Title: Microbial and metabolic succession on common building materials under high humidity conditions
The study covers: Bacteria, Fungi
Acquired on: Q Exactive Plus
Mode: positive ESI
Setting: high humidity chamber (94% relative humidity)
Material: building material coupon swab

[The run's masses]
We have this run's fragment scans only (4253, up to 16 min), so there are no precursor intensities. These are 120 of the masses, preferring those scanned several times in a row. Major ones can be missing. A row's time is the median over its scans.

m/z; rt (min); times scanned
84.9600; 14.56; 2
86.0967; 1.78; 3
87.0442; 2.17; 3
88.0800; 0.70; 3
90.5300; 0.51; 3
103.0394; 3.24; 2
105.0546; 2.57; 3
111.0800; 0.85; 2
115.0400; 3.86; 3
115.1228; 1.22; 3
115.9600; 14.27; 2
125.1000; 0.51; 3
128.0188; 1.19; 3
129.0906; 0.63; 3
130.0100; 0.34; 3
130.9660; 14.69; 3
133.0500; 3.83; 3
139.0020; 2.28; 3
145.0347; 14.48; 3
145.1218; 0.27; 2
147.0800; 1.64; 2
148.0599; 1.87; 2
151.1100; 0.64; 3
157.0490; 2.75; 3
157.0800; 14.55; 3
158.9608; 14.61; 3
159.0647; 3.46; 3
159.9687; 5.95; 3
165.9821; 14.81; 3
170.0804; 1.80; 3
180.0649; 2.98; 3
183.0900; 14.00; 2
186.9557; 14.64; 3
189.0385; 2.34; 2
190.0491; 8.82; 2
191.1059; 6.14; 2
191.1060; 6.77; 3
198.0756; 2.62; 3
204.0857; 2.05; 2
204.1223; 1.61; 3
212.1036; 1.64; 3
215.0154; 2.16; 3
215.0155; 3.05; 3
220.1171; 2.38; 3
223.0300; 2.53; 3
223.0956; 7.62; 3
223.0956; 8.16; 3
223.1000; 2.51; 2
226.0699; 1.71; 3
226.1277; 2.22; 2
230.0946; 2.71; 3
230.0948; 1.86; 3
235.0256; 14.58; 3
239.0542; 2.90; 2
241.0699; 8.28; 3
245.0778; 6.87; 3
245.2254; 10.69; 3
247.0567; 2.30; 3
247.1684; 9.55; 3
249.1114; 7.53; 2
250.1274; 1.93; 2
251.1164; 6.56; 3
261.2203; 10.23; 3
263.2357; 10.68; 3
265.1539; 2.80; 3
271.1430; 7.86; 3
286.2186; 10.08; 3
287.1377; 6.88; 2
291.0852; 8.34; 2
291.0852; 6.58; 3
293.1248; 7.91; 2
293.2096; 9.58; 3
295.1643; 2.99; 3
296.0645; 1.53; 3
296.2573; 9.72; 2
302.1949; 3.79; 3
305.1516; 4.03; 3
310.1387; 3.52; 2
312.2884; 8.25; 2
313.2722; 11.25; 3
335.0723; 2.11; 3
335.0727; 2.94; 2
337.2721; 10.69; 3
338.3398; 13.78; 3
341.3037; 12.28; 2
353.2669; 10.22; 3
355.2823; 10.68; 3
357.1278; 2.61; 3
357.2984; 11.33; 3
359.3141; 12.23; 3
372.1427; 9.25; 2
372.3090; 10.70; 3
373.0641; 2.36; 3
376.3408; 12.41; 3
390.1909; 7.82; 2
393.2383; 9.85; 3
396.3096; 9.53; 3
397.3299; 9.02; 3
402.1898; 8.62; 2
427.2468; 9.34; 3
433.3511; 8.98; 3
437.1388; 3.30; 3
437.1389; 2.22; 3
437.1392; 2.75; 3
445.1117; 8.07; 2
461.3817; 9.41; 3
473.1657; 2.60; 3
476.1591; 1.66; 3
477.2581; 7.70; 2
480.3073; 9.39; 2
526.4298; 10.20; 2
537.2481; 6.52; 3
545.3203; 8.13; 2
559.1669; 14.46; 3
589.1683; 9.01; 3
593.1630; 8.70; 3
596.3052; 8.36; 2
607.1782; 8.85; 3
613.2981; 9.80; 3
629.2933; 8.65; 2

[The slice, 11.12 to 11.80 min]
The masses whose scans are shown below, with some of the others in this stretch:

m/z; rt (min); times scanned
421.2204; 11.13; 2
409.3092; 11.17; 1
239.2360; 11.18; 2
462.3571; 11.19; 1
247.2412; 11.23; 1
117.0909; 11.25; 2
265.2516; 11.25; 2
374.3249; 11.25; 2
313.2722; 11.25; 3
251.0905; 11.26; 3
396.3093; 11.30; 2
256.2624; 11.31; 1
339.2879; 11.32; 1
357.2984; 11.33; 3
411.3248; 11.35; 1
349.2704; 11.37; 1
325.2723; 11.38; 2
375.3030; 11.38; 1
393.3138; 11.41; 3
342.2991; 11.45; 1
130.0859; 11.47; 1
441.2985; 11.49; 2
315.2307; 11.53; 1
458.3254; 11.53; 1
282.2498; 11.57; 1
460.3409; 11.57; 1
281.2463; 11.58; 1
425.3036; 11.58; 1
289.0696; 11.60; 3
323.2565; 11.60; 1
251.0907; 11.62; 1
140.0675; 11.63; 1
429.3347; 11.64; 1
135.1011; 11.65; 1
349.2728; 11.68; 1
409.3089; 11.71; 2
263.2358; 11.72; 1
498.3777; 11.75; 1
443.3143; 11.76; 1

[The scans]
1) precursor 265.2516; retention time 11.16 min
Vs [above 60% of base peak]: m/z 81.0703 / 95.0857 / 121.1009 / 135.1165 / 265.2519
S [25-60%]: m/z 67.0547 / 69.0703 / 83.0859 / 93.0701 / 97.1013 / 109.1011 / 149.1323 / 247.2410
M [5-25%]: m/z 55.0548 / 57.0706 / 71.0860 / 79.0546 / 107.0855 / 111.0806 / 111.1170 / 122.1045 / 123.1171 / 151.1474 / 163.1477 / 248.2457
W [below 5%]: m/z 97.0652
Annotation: Ion formula C18H33O+; adduct and structure open. Likely class: Fatty Acyls.
Peak formulas, by exact mass: 55.0548 = C4H7+; 57.0706 = C4H9+; 67.0547 = C5H7+; 69.0703 = C5H9+; 71.0860 = C5H11+; 79.0546 = C6H7+; 81.0703 = C6H9+; 83.0859 = C6H11+; 93.0701 = C7H9+; 95.0857 = C7H11+; 97.0652 = C6H9O+; 97.1013 = C7H13+; 107.0855 = C8H11+; 109.1011 = C8H13+; 111.0806 = C7H11O+; 111.1170 = C8H15+; 121.1009 = C9H13+; 123.1171 = C9H15+; 135.1165 = C10H15+; 149.1323 = C11H17+; 151.1474 = C11H19+; 163.1477 = C12H19+; 247.2410 = C18H31+ (H2O lost); 265.2519 = C18H33O+ precursor

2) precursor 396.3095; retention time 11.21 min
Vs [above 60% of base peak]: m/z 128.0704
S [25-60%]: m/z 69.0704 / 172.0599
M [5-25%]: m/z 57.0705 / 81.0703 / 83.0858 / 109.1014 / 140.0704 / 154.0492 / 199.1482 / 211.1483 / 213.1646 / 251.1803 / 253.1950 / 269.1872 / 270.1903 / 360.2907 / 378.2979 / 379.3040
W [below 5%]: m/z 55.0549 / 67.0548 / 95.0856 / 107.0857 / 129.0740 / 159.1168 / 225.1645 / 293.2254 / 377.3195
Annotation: Ion formula C23H42NO4+; adduct and structure open.
Peak formulas, by exact mass: 57.0705 = C4H9+; 67.0548 = C5H7+; 69.0704 = C5H9+; 81.0703 = C6H9+; 83.0858 = C6H11+; 95.0856 = C7H11+; 109.1014 = C8H13+; 128.0704 = C6H10NO2+; 140.0704 = C7H10NO2+; 154.0492 = C7H8NO3+; 172.0599 = C7H10NO4+; 199.1482 = C15H19+; 211.1483 = C16H19+; 213.1646 = C16H21+; 293.2254 = C22H29+; 360.2907 = C23H38NO2+ (2 H2O lost)

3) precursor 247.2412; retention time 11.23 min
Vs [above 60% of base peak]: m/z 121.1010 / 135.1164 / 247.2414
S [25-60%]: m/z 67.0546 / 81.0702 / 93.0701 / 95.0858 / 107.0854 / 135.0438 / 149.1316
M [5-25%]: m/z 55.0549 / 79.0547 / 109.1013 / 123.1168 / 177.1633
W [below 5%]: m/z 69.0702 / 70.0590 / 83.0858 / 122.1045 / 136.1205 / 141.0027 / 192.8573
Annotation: Ion formula C18H31+; adduct and structure open.
Peak formulas, by exact mass: 55.0549 = C4H7+; 67.0546 = C5H7+; 79.0547 = C6H7+; 81.0702 = C6H9+; 83.0858 = C6H11+; 93.0701 = C7H9+; 95.0858 = C7H11+; 107.0854 = C8H11+; 109.1013 = C8H13+; 121.1010 = C9H13+; 123.1168 = C9H15+; 135.1164 = C10H15+; 149.1316 = C11H17+ (C7H14 lost); 177.1633 = C13H21+ (C5H10 lost); 247.2414 = C18H31+ precursor

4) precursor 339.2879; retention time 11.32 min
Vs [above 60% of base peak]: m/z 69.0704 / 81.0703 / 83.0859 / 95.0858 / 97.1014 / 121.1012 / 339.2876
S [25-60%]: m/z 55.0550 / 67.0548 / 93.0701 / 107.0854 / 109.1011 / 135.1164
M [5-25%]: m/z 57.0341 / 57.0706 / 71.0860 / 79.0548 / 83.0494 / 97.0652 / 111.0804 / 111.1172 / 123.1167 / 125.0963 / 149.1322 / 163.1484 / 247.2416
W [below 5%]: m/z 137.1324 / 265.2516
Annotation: Ion formula C21H39O3+; adduct and structure open. Likely class: Glycerolipids.
Peak formulas, by exact mass: 55.0550 = C4H7+; 57.0341 = C3H5O+; 57.0706 = C4H9+; 67.0548 = C5H7+; 69.0704 = C5H9+; 71.0860 = C5H11+; 79.0548 = C6H7+; 81.0703 = C6H9+; 83.0494 = C5H7O+; 83.0859 = C6H11+; 93.0701 = C7H9+; 95.0858 = C7H11+; 97.0652 = C6H9O+; 97.1014 = C7H13+; 107.0854 = C8H11+; 109.1011 = C8H13+; 111.0804 = C7H11O+; 111.1172 = C8H15+; 121.1012 = C9H13+; 123.1167 = C9H15+; 125.0963 = C8H13O+; 135.1164 = C10H15+; 137.1324 = C10H17+; 149.1322 = C11H17+; 163.1484 = C12H19+; 247.2416 = C18H31+ (C3H8O3 lost); 265.2516 = C18H33O+ (C3H6O2 lost); 339.2876 = C21H39O3+ precursor

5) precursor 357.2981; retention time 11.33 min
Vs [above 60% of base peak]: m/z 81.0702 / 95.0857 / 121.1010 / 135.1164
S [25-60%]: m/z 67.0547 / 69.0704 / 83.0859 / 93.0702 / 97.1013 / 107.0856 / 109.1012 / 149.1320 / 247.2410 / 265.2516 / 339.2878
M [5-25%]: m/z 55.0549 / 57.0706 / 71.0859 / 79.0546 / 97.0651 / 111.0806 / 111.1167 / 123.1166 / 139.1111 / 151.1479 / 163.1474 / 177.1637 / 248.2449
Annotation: Ion formula C21H41O4+; adduct and structure open. Likely class: Glycerolipids.
Peak formulas, by exact mass: 55.0549 = C4H7+; 57.0706 = C4H9+; 67.0547 = C5H7+; 69.0704 = C5H9+; 71.0859 = C5H11+; 79.0546 = C6H7+; 81.0702 = C6H9+; 83.0859 = C6H11+; 93.0702 = C7H9+; 95.0857 = C7H11+; 97.0651 = C6H9O+; 97.1013 = C7H13+; 107.0856 = C8H11+; 109.1012 = C8H13+; 111.0806 = C7H11O+; 111.1167 = C8H15+; 121.1010 = C9H13+; 123.1166 = C9H15+; 135.1164 = C10H15+; 139.1111 = C9H15O+; 149.1320 = C11H17+; 151.1479 = C11H19+; 163.1474 = C12H19+; 177.1637 = C13H21+; 247.2410 = C18H31+; 265.2516 = C18H33O+ (C3H8O3 lost); 339.2878 = C21H39O3+ (H2O lost)

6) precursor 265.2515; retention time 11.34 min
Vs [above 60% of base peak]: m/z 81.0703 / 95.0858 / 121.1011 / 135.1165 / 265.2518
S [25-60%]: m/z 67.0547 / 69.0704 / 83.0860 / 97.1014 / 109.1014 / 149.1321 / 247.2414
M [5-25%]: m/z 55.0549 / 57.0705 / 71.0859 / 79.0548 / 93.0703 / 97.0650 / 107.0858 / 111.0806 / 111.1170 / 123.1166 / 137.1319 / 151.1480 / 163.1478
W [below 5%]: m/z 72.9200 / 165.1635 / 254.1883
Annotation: Ion formula C18H33O+; adduct and structure open. Likely class: Fatty Acyls.
Peak formulas, by exact mass: 55.0549 = C4H7+; 57.0705 = C4H9+; 67.0547 = C5H7+; 69.0704 = C5H9+; 71.0859 = C5H11+; 79.0548 = C6H7+; 81.0703 = C6H9+; 83.0860 = C6H11+; 93.0703 = C7H9+; 95.0858 = C7H11+; 97.0650 = C6H9O+; 97.1014 = C7H13+; 107.0858 = C8H11+; 109.1014 = C8H13+; 111.0806 = C7H11O+; 111.1170 = C8H15+; 121.1011 = C9H13+; 123.1166 = C9H15+; 135.1165 = C10H15+; 137.1319 = C10H17+; 149.1321 = C11H17+; 151.1480 = C11H19+; 163.1478 = C12H19+; 165.1635 = C12H21+; 247.2414 = C18H31+ (H2O lost); 265.2518 = C18H33O+ precursor

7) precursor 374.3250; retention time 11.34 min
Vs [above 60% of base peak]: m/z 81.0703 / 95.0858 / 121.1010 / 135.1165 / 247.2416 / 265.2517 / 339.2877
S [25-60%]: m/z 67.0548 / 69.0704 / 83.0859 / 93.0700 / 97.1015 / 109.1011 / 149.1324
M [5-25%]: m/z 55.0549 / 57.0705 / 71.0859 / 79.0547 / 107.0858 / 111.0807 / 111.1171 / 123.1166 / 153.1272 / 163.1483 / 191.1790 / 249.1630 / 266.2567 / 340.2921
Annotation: [M+NH4]+ of MG 18:1, C21H40O4; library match, given at the level the spectrum supports. Compound class: monoacylglycerol.
Peak formulas, by exact mass: 71.0859 = C5H11+; 79.0547 = C6H7+; 81.0703 = C6H9+; 83.0859 = C6H11+; 93.0700 = C7H9+; 95.0858 = C7H11+; 97.1015 = C7H13+; 107.0858 = C8H11+; 109.1011 = C8H13+; 111.0807 = C7H11O+; 111.1171 = C8H15+; 121.1010 = C9H13+; 123.1166 = C9H15+; 135.1165 = C10H15+; 149.1324 = C11H17+; 153.1272 = C10H17O+; 163.1483 = C12H19+; 191.1790 = C14H23+; 247.2416 = C18H31+; 265.2517 = C18H33O+

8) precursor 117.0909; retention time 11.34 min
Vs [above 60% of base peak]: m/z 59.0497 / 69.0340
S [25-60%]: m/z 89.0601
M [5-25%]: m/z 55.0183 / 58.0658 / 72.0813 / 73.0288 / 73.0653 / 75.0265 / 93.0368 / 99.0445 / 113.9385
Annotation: Ion formula C6H13O2+; adduct and structure open. May be an in-source fragment.
Peak formulas, by exact mass: 55.0183 = C3H3O+; 59.0497 = C3H7O+ (C3H6O lost); 69.0340 = C4H5O+; 73.0288 = C3H5O2+ (C3H8 lost); 73.0653 = C4H9O+ (C2H4O lost); 89.0601 = C4H9O2+ (C2H4 lost)

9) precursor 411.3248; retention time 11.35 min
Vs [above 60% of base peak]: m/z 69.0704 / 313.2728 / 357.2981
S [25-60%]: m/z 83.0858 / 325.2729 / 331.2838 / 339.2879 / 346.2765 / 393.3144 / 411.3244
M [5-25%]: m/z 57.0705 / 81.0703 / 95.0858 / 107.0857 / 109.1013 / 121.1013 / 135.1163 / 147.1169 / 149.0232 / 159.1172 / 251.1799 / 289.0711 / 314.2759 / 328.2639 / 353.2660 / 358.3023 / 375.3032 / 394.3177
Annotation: Tentative composition C28H43O2+.

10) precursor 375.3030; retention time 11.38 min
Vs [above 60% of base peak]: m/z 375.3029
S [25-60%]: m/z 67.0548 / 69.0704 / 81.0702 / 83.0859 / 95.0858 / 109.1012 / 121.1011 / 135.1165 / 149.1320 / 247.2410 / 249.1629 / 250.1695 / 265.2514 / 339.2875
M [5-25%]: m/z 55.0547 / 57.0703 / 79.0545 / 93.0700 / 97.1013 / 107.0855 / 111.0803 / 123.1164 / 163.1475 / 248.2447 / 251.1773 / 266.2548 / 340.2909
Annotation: Ion formula C28H39+; adduct and structure open. This ion alone may not settle the call.
Peak formulas, by exact mass: 55.0547 = C4H7+; 57.0703 = C4H9+; 67.0548 = C5H7+; 69.0704 = C5H9+; 79.0545 = C6H7+; 81.0702 = C6H9+; 83.0859 = C6H11+; 93.0700 = C7H9+; 95.0858 = C7H11+; 97.1013 = C7H13+; 107.0855 = C8H11+; 109.1012 = C8H13+; 121.1011 = C9H13+; 123.1164 = C9H15+; 135.1165 = C10H15+; 149.1320 = C11H17+; 163.1475 = C12H19+; 247.2410 = C18H31+; 249.1629 = C19H21+; 375.3029 = C28H39+ precursor

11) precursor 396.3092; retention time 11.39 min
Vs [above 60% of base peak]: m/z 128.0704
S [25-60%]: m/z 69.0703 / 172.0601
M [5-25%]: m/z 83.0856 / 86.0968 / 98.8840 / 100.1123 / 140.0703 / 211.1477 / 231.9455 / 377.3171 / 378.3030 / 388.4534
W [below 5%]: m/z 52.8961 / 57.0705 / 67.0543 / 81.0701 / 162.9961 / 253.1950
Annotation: Ion formula C23H42NO4+; adduct and structure open.
Peak formulas, by exact mass: 57.0705 = C4H9+; 69.0703 = C5H9+; 81.0701 = C6H9+; 83.0856 = C6H11+; 86.0968 = C5H12N+; 100.1123 = C6H14N+; 128.0704 = C6H10NO2+; 140.0703 = C7H10NO2+; 172.0601 = C7H10NO4+; 211.1477 = C16H19+

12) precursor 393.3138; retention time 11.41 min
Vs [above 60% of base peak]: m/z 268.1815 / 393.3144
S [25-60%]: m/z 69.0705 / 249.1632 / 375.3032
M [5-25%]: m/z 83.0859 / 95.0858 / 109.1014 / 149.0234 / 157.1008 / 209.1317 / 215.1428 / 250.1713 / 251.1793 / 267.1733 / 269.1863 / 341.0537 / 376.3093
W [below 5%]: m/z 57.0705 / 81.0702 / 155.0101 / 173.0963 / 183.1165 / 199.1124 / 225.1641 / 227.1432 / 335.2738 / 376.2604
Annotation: Ion formula C28H41O+; adduct and structure open. Likely class: Steroids and steroid derivatives.
Peak formulas, by exact mass: 69.0705 = C5H9+; 81.0702 = C6H9+; 83.0859 = C6H11+; 95.0858 = C7H11+; 109.1014 = C8H13+; 157.1008 = C12H13+; 183.1165 = C14H15+; 199.1124 = C14H15O+; 209.1317 = C16H17+; 215.1428 = C15H19O+; 249.1632 = C19H21+; 251.1793 = C19H23+; 267.1733 = C19H23O+; 268.1815 = C19H24O+•; 375.3032 = C28H39+ (H2O lost); 393.3144 = C28H41O+ precursor

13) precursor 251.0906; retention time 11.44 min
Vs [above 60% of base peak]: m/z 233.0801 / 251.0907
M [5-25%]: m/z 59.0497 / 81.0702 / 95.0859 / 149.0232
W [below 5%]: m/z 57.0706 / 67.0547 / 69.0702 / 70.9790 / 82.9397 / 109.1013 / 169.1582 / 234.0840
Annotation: C13H15O5+; most likely C13H14O5 as [M+H]+. No structure assigned.
Candidates for C13H14O5 [M+H]+, with the chance of each: Citrinin, CC1=c2c(C)c(O)c(C(=O)O)c(O)c2=COC1C (0.28); 4-(1,3-benzodioxol-5-yl)-3,3-dimethyl-4-oxobutanoic acid, CC(C)(CC(=O)O)C(=O)c1ccc2c(c1)OCO2 (0.05); 4-(1,3-benzodioxol-5-yl)-2,3-dimethyl-4-oxobutanoic acid, CC(C(=O)O)C(C)C(=O)c1ccc2c(c1)OCO2 (0.05); 4-(1,3-benzodioxol-5-yl)-2,2-dimethyl-4-oxobutanoic acid, CC(C)(CC(=O)c1ccc2c(c1)OCO2)C(=O)O (0.05); other (0.57)
Peak formulas, by exact mass: 59.0497 = C3H7O+; 67.0547 = C5H7+; 81.0702 = C6H9+; 95.0859 = C7H11+; 149.0232 = C8H5O3+; 233.0801 = C13H13O4+ (H2O lost); 251.0907 = C13H15O5+ precursor

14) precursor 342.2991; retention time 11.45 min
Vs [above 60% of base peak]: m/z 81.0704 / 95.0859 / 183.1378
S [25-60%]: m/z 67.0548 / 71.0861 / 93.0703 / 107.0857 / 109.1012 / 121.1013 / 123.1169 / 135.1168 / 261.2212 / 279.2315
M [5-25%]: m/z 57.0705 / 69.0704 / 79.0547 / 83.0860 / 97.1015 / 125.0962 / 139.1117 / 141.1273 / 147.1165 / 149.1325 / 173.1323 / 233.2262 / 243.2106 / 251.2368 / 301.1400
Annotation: C20H40NO3+; most likely C20H36O3 as [M+NH4]+. No structure assigned.
Peak formulas, by exact mass: 57.0705 = C4H9+; 67.0548 = C5H7+; 69.0704 = C5H9+; 71.0861 = C5H11+; 79.0547 = C6H7+; 81.0704 = C6H9+; 83.0860 = C6H11+; 93.0703 = C7H9+; 95.0859 = C7H11+; 97.1015 = C7H13+; 107.0857 = C8H11+; 109.1012 = C8H13+; 121.1013 = C9H13+; 123.1169 = C9H15+; 125.0962 = C8H13O+; 135.1168 = C10H15+; 139.1117 = C9H15O+; 141.1273 = C9H17O+; 147.1165 = C11H15+; 149.1325 = C11H17+; 173.1323 = C13H17+; 183.1378 = C11H19O2+; 233.2262 = C17H29+; 243.2106 = C18H27+; 251.2368 = C17H31O+ (C3H9NO2 lost); 261.2212 = C18H29O+; 279.2315 = C18H31O2+

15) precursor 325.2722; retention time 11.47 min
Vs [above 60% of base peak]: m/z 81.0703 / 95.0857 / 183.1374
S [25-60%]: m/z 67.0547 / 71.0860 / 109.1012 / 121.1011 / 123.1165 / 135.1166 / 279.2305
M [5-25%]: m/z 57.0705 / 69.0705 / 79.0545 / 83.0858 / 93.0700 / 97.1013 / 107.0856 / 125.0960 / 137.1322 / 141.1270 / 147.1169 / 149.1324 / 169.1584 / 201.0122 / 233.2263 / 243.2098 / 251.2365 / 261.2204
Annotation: Comes out with scan 14, and the two masses fit one molecule, C20H36O3, as [M+NH4]+ there and [M+H]+ here. The ion is then C20H37O3+.
Peak formulas, by exact mass: 57.0705 = C4H9+; 67.0547 = C5H7+; 69.0705 = C5H9+; 71.0860 = C5H11+; 79.0545 = C6H7+; 81.0703 = C6H9+; 83.0858 = C6H11+; 93.0700 = C7H9+; 95.0857 = C7H11+; 97.1013 = C7H13+; 107.0856 = C8H11+; 109.1012 = C8H13+; 121.1011 = C9H13+; 123.1165 = C9H15+; 125.0960 = C8H13O+; 135.1166 = C10H15+; 137.1322 = C10H17+; 141.1270 = C9H17O+; 147.1169 = C11H15+; 149.1324 = C11H17+; 169.1584 = C11H21O+; 183.1374 = C11H19O2+; 233.2263 = C17H29+ (C3H8O3 lost); 243.2098 = C18H27+; 251.2365 = C17H31O+ (C3H6O2 lost); 261.2204 = C18H29O+; 279.2305 = C18H31O2+ (C2H6O lost)

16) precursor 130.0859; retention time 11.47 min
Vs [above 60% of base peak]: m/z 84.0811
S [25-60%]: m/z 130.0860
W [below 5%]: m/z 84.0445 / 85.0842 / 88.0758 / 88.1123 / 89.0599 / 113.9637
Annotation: C6H12NO2+; most likely C6H11NO2 as [M+H]+. No structure assigned.
Peak formulas, by exact mass: 84.0811 = C5H10N+ (CH2O2 lost); 89.0599 = C4H9O2+ (C2H3N lost); 130.0860 = C6H12NO2+ precursor

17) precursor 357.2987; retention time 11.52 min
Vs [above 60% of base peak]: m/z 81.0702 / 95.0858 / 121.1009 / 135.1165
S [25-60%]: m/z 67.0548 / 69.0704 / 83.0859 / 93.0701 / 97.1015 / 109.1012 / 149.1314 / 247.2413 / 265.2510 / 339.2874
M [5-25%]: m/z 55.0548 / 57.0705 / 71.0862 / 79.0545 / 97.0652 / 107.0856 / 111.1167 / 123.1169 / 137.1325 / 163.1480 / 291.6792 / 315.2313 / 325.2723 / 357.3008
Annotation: [M+H]+ of MG 18:1, C21H40O4.
Peak formulas, by exact mass: 55.0548 = C4H7+; 57.0705 = C4H9+; 67.0548 = C5H7+; 69.0704 = C5H9+; 71.0862 = C5H11+; 79.0545 = C6H7+; 81.0702 = C6H9+; 83.0859 = C6H11+; 93.0701 = C7H9+; 95.0858 = C7H11+; 97.0652 = C6H9O+; 97.1015 = C7H13+; 107.0856 = C8H11+; 109.1012 = C8H13+; 111.1167 = C8H15+; 121.1009 = C9H13+; 123.1169 = C9H15+; 135.1165 = C10H15+; 137.1325 = C10H17+; 149.1314 = C11H17+; 163.1480 = C12H19+; 247.2413 = C18H31+; 325.2723 = C20H37O3+ (CH4O lost); 357.3008 = C21H41O4+ precursor

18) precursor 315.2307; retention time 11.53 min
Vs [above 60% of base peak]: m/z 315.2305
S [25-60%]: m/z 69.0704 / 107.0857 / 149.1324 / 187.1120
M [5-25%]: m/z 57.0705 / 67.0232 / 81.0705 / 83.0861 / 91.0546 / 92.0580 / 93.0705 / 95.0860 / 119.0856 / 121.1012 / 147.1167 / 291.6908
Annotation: Ion formula C21H31O2+; adduct and structure open.
Peak formulas, by exact mass: 57.0705 = C4H9+; 69.0704 = C5H9+; 81.0705 = C6H9+; 83.0861 = C6H11+; 91.0546 = C7H7+; 93.0705 = C7H9+; 95.0860 = C7H11+; 107.0857 = C8H11+; 119.0856 = C9H11+; 121.1012 = C9H13+; 147.1167 = C11H15+; 149.1324 = C11H17+; 187.1120 = C13H15O+; 315.2305 = C21H31O2+ precursor

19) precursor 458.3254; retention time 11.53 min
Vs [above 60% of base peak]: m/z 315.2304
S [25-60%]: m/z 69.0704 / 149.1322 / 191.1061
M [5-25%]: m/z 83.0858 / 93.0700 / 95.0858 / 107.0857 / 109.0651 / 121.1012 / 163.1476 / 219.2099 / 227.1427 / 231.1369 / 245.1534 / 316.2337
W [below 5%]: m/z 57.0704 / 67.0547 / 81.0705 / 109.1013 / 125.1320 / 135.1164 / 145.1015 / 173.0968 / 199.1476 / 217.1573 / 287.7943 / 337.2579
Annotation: [M+NH4]+ of C28H40O4; best candidate, uncertain: Jiangxienone, CC(C)C(C)C=CC(C)C1CCC2C(=CC(=O)OC3(C)CCC=CC3=O)C(=O)CCC21C.
Candidates for C28H40O4 [M+NH4]+, with the chance of each: Jiangxienone, CC(C)C(C)C=CC(C)C1CCC2C(=CC(=O)OC3(C)CCC=CC3=O)C(=O)CCC21C (0.56); other (0.44)
Peak formulas, by exact mass: 57.0704 = C4H9+; 69.0704 = C5H9+; 81.0705 = C6H9+; 83.0858 = C6H11+; 93.0700 = C7H9+; 95.0858 = C7H11+; 107.0857 = C8H11+; 109.0651 = C7H9O+; 109.1013 = C8H13+; 121.1012 = C9H13+; 135.1164 = C10H15+; 149.1322 = C11H17+; 163.1476 = C12H19+; 191.1061 = C12H15O2+; 199.1476 = C15H19+; 219.2099 = C16H27+; 227.1427 = C16H19O+; 231.1369 = C15H19O2+; 245.1534 = C16H21O2+; 315.2304 = C21H31O2+

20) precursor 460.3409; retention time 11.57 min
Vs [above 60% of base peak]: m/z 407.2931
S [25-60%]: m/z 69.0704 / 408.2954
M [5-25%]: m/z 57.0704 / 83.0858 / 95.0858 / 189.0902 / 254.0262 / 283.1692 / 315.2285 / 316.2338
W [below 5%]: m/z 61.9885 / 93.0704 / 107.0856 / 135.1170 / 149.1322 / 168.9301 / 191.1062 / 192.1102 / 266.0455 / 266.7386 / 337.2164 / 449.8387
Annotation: C28H46NO4+; most likely C28H42O4 as [M+NH4]+. No structure assigned.
Peak formulas, by exact mass: 57.0704 = C4H9+; 69.0704 = C5H9+; 83.0858 = C6H11+; 95.0858 = C7H11+; 149.1322 = C11H17+; 189.0902 = C12H13O2+; 407.2931 = C28H39O2+ (2 H2O + NH3 lost)

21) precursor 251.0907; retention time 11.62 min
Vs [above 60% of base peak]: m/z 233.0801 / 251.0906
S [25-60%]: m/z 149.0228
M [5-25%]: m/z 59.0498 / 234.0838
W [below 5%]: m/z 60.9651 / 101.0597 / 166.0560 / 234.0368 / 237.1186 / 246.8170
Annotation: C13H15O5+; most likely C13H14O5 as [M+H]+. No structure assigned.
Candidates for C13H14O5 [M+H]+, with the chance of each: Citrinin, CC1=c2c(C)c(O)c(C(=O)O)c(O)c2=COC1C (0.29); 4-(1,3-benzodioxol-5-yl)-3,3-dimethyl-4-oxobutanoic acid, CC(C)(CC(=O)O)C(=O)c1ccc2c(c1)OCO2 (0.05); 4-(1,3-benzodioxol-5-yl)-2,3-dimethyl-4-oxobutanoic acid, CC(C(=O)O)C(C)C(=O)c1ccc2c(c1)OCO2 (0.05); 4-(1,3-benzodioxol-5-yl)-2,2-dimethyl-4-oxobutanoic acid, CC(C)(CC(=O)c1ccc2c(c1)OCO2)C(=O)O (0.05); other (0.56)
Peak formulas, by exact mass: 59.0498 = C3H7O+; 101.0597 = C5H9O2+; 149.0228 = C8H5O3+; 233.0801 = C13H13O4+ (H2O lost); 251.0906 = C13H15O5+ precursor

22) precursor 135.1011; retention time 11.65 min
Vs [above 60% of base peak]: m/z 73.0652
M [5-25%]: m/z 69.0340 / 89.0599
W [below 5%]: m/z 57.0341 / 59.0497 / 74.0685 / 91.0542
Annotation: Ion formula C6H15O3+; adduct and structure open.
Peak formulas, by exact mass: 69.0340 = C4H5O+; 73.0652 = C4H9O+ (C2H6O2 lost); 89.0599 = C4H9O2+ (C2H6O lost)

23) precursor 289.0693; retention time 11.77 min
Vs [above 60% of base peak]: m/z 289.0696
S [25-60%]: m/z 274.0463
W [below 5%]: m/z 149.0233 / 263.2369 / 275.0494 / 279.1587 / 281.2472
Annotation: C15H13O6+; most likely C15H12O6 as [M+H]+. No structure assigned.
Peak formulas, by exact mass: 274.0463 = C14H10O6+•; 289.0696 = C15H13O6+ precursor

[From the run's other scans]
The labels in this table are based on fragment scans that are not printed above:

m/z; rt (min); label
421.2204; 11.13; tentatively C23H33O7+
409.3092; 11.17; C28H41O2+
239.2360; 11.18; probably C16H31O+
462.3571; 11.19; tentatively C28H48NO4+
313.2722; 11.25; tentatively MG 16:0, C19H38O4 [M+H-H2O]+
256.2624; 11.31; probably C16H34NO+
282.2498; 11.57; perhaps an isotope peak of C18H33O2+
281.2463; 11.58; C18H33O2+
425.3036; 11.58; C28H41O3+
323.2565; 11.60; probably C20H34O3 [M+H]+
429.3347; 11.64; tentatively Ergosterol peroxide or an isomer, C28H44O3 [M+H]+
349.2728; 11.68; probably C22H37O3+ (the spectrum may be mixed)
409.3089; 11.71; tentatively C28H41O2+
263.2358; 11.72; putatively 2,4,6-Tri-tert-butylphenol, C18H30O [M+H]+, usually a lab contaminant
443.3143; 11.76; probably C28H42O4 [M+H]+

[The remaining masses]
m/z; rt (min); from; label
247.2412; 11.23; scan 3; C18H31+
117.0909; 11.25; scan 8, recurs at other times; C6H13O2+ (perhaps background, or a peak's tail)
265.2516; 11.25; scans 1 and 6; C18H33O+
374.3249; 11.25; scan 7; putatively MG 18:1, C21H40O4 [M+NH4]+
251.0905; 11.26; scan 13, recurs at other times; probably C13H14O5 [M+H]+ (perhaps background, or a peak's tail)
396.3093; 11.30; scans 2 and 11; C23H42NO4+
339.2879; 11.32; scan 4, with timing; probably [M+H-H2O]+ of the molecule that gives 357.2984 (MG 18:1)
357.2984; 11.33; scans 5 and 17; MG 18:1, C21H40O4 [M+H]+
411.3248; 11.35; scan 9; tentatively C28H43O2+
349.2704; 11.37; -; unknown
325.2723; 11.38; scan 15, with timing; probably [M+H]+ of the molecule that gives 342.2991 (C20H36O3)
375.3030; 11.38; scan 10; probably C28H39+
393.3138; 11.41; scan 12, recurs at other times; C28H41O+ (perhaps background, or a peak's tail)
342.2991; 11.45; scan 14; probably C20H36O3 [M+NH4]+
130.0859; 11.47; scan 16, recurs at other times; probably C6H11NO2 [M+H]+ (perhaps background, or a peak's tail)
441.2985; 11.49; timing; probably [M+H]+ of the molecule that gives 458.3254 (tentatively Jiangxienone)
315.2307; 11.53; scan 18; C21H31O2+
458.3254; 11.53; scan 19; tentatively Jiangxienone, C28H40O4 [M+NH4]+
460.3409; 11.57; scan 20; probably C28H42O4 [M+NH4]+
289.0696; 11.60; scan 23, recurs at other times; probably C15H12O6 [M+H]+ (perhaps background, or a peak's tail)
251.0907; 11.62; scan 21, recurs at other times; probably C13H14O5 [M+H]+ (perhaps background, or a peak's tail)
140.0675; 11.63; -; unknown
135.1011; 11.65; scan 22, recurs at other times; C6H15O3+ (perhaps background, or a peak's tail)
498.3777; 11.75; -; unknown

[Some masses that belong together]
- At 11.33 min, 2 masses probably come from one molecule, MG 18:1 (C21H40O4): 357.2984 [M+H]+ and 339.2879 [M+H-H2O]+.
- At 11.45 min, 2 masses probably come from one molecule, C20H36O3: 342.2991 [M+NH4]+ and 325.2723 [M+H]+.
- At 11.53 min, 2 masses probably come from one molecule, tentatively Jiangxienone (C28H40O4): 458.3254 [M+NH4]+ and 441.2985 [M+H]+.